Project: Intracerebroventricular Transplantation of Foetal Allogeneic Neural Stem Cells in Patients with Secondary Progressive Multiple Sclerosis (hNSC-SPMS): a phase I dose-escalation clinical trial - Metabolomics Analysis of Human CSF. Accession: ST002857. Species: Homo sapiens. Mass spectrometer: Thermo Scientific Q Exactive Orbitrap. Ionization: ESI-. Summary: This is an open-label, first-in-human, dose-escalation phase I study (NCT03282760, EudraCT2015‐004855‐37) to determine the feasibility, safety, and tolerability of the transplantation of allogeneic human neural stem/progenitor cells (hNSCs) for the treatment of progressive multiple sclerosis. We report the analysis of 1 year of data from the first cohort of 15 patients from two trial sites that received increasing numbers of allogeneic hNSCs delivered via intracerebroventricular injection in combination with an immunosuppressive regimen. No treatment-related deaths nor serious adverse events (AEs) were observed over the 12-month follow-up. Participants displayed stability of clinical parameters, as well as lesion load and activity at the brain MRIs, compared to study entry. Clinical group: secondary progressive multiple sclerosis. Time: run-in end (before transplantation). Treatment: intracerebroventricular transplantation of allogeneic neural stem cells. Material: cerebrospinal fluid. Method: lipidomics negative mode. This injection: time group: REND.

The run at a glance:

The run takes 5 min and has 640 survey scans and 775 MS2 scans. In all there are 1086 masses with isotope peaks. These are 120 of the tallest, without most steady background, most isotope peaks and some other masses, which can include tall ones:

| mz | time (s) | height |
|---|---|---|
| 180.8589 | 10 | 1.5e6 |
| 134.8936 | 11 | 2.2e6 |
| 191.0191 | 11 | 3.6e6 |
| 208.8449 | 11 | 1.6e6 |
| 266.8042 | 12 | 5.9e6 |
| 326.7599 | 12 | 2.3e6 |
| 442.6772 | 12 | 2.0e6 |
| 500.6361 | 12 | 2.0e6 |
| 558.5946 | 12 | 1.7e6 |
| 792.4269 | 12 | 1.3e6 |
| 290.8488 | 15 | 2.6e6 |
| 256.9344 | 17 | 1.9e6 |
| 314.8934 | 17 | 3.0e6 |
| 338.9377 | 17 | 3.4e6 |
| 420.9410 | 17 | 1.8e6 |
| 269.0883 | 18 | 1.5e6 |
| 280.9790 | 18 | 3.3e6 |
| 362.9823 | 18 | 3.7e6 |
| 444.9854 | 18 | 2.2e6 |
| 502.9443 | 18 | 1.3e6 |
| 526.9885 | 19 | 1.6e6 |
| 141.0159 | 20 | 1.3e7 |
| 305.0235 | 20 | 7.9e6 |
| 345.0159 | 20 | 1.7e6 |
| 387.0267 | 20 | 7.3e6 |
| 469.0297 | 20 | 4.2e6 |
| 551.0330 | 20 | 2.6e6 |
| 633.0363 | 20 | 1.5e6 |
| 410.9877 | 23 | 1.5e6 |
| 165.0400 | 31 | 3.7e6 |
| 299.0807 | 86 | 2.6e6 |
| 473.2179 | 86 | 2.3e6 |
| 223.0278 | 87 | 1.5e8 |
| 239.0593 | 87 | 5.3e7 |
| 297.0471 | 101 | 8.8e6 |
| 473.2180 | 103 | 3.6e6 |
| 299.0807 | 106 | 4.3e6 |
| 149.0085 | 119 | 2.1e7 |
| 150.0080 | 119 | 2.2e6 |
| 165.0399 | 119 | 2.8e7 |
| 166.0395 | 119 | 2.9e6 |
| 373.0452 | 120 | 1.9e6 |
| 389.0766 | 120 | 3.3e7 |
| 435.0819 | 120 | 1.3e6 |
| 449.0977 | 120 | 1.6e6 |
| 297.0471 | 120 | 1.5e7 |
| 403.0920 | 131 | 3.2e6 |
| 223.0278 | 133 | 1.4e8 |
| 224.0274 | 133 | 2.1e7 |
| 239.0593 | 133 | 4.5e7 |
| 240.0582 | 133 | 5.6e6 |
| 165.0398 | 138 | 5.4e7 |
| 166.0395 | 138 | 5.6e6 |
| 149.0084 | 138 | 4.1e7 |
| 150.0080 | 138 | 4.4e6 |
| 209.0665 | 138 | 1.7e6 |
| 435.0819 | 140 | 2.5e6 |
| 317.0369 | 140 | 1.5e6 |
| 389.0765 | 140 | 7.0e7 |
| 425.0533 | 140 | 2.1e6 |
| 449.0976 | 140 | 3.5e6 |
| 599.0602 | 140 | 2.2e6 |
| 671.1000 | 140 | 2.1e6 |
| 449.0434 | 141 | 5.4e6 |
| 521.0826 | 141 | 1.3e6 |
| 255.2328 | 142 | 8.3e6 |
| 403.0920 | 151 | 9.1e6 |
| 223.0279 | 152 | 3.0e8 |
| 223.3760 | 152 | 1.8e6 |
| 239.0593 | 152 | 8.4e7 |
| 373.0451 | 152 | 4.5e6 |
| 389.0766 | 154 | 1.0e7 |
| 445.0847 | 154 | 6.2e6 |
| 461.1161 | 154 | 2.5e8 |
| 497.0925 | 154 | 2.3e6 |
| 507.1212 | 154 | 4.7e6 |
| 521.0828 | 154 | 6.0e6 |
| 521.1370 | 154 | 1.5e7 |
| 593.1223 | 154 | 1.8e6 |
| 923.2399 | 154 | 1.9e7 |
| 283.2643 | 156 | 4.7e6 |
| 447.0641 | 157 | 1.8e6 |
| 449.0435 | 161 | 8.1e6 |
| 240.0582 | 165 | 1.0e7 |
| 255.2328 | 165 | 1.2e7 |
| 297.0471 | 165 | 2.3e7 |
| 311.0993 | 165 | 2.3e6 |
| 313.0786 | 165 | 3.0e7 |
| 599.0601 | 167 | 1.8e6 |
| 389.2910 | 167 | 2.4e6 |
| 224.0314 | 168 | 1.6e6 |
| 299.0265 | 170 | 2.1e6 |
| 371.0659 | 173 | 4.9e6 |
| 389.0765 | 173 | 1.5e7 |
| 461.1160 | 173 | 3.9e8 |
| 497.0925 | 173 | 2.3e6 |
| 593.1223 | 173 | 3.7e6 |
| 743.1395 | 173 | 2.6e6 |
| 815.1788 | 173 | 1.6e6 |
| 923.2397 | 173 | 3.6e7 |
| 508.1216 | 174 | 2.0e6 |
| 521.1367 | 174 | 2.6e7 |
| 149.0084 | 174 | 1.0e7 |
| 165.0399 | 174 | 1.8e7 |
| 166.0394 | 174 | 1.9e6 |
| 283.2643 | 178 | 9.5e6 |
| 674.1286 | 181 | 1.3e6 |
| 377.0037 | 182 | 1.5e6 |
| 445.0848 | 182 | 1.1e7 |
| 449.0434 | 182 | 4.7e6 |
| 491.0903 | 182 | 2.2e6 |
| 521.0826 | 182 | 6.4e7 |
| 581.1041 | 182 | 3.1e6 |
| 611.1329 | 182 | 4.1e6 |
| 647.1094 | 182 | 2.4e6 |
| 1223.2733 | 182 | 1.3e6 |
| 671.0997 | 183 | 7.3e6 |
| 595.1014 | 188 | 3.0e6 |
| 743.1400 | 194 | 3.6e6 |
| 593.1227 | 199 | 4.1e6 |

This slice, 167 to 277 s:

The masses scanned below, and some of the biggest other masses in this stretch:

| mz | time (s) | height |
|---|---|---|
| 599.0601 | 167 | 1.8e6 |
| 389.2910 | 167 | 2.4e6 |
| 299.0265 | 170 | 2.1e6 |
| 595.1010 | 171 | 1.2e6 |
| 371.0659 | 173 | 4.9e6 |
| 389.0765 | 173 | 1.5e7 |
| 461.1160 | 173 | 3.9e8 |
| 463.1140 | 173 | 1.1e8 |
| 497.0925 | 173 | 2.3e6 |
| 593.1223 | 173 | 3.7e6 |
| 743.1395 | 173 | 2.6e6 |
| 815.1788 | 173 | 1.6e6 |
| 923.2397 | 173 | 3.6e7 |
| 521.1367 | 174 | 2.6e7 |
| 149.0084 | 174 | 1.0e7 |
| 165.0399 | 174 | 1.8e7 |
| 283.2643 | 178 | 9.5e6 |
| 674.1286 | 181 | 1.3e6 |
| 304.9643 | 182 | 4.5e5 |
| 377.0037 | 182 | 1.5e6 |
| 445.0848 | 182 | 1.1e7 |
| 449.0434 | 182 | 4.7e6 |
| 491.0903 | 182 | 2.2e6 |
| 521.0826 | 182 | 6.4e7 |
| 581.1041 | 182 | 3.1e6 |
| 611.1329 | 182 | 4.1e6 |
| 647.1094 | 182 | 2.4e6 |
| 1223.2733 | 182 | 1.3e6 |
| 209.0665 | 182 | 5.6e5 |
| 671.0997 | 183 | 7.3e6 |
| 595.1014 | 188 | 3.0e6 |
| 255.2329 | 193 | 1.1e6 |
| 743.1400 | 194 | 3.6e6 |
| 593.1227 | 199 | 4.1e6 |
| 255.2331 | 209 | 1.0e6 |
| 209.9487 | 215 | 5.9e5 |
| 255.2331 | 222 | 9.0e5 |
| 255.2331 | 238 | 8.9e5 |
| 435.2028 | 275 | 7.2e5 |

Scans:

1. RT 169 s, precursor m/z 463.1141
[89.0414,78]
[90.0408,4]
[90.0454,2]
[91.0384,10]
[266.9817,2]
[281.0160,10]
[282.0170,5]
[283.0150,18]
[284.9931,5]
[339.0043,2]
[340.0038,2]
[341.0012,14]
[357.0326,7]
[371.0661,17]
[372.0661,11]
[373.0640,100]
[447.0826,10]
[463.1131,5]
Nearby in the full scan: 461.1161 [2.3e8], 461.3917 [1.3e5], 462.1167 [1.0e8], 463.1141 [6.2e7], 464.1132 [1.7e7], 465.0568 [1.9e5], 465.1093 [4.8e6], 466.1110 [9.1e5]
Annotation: No confident match or formula.

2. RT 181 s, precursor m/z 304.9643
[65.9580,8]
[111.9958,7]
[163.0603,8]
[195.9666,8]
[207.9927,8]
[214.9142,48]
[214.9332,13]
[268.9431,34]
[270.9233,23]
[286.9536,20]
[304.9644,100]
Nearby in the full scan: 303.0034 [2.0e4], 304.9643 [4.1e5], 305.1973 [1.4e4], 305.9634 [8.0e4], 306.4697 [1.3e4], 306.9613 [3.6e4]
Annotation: Reads as inorganic or metal-containing ion. Estimated probability 0.80.

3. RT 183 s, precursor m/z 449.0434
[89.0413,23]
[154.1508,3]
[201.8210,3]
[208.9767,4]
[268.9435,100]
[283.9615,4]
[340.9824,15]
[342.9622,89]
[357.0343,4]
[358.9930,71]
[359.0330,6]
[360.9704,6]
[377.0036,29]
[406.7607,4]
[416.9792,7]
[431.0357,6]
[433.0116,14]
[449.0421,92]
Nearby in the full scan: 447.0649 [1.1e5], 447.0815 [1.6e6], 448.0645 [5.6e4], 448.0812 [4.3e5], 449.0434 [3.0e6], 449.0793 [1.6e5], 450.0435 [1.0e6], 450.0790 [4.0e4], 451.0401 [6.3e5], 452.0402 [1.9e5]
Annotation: Reads as inorganic or metal-containing ion. This scan alone may not settle the call. Estimated probability 0.78.

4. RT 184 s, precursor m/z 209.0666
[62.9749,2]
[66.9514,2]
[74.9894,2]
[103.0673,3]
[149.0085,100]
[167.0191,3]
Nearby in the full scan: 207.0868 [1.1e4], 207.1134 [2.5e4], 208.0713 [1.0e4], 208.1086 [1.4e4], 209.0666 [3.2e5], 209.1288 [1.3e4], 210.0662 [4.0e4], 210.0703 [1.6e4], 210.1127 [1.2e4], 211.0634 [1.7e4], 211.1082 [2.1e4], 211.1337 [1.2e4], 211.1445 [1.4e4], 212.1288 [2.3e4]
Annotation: Ranked ion formulas (unconfirmed): C6H8F3N4O- 0.79. If right, neutral C6H9F3N4O, [M-H]-.

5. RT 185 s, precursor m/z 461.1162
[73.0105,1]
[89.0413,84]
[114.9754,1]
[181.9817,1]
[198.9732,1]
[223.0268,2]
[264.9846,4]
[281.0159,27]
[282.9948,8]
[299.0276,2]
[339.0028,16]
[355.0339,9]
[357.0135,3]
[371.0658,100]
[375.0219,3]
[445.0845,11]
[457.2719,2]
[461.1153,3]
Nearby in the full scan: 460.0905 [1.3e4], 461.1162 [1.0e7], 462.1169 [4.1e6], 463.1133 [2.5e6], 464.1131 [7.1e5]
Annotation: Unknown.

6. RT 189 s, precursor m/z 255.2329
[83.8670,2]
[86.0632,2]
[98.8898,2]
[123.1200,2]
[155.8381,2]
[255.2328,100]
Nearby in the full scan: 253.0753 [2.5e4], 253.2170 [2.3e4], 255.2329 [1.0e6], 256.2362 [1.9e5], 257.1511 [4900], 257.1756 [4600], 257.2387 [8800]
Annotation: Ion formula probably C16H31O2-.

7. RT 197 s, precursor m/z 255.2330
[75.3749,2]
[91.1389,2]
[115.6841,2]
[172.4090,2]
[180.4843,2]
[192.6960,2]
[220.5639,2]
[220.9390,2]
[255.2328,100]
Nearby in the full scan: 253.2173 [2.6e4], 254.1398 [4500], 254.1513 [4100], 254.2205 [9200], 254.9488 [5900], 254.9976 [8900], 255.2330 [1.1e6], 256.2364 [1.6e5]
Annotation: Ion formula probably C16H31O2-. This scan alone may not settle the call.

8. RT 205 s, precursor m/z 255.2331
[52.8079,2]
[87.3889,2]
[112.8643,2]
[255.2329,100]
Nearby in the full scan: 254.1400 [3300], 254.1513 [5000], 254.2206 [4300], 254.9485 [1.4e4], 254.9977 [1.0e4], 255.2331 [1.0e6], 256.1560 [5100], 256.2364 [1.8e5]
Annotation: Ion formula probably C16H31O2-. This scan alone may not settle the call.

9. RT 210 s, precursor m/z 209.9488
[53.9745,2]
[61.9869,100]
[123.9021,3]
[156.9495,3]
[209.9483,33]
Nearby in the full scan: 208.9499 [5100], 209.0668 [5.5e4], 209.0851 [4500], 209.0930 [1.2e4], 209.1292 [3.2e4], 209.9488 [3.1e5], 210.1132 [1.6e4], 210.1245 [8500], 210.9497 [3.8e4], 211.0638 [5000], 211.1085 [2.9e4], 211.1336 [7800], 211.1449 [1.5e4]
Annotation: Reads as inorganic or metal-containing ion. Estimated probability 0.65.

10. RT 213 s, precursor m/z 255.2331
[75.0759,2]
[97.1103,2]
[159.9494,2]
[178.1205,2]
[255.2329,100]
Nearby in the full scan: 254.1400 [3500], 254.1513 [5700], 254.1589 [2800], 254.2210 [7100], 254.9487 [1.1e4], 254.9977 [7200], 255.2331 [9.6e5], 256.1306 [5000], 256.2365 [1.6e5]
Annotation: Ion formula C16H31O2-; adduct and structure open.

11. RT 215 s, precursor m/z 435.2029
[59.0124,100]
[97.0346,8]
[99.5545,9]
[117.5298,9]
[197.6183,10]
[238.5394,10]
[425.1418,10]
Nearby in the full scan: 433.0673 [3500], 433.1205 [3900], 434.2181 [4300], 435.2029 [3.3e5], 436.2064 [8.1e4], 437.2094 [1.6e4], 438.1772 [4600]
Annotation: Ion formula probably C23H31O8-.

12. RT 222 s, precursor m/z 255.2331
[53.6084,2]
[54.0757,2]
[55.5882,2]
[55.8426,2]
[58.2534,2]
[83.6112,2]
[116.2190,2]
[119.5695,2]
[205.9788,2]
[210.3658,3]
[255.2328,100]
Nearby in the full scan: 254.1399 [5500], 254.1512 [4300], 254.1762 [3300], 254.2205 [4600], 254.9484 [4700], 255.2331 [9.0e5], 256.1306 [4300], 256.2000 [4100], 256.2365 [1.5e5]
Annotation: Ion formula probably C16H31O2-. This scan alone may not settle the call.

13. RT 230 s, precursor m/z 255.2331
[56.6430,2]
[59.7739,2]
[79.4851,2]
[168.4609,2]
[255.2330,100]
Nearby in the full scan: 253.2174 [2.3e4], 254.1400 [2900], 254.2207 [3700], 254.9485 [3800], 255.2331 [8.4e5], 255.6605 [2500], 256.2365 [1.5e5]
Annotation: Ion formula C16H31O2-; adduct and structure open. This scan alone may not settle the call.

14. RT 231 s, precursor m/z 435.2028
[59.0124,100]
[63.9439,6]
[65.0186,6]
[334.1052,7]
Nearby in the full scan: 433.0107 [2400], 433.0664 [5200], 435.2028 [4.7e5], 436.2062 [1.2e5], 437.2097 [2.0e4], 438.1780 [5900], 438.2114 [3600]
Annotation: Ion formula C23H31O8-; adduct and structure open.

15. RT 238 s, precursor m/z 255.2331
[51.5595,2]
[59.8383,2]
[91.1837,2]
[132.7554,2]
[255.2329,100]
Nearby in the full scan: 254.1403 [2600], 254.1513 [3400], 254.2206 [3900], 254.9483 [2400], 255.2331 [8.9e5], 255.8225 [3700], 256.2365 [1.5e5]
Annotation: Ion formula probably C16H31O2-. This scan alone may not settle the call.

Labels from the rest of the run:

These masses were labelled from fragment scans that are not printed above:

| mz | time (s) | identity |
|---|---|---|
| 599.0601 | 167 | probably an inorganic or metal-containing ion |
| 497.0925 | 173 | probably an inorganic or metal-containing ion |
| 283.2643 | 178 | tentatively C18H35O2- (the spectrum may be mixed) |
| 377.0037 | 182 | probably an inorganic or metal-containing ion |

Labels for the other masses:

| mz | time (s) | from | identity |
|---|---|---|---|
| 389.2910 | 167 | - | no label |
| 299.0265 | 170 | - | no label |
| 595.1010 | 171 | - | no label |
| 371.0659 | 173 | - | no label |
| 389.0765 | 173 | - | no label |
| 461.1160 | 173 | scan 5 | no label |
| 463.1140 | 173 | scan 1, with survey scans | probably an isotope peak of 461.1160 |
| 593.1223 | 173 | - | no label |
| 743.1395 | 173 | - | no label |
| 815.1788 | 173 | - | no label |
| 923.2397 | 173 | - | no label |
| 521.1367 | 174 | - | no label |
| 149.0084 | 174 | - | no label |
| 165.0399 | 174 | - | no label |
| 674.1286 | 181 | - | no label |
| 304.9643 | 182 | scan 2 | probably an inorganic or metal-containing ion |
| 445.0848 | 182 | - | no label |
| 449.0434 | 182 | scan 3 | probably an inorganic or metal-containing ion |
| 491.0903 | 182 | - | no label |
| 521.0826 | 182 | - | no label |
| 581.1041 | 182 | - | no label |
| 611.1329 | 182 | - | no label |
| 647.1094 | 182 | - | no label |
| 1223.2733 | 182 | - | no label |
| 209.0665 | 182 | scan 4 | no label |
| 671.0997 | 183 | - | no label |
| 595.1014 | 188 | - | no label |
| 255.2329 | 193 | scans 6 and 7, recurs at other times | tentatively C16H31O2- (perhaps background, or a peak's tail) |
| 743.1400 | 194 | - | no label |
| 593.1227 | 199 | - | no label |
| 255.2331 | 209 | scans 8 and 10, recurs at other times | tentatively C16H31O2- (perhaps background, or a peak's tail) |
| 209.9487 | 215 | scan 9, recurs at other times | probably an inorganic or metal-containing ion (perhaps background, or a peak's tail) |
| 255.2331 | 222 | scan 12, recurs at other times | tentatively C16H31O2- (perhaps background, or a peak's tail) |
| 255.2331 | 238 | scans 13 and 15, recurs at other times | probably C16H31O2- (perhaps background, or a peak's tail) |
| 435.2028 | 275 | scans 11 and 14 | tentatively C23H31O8- |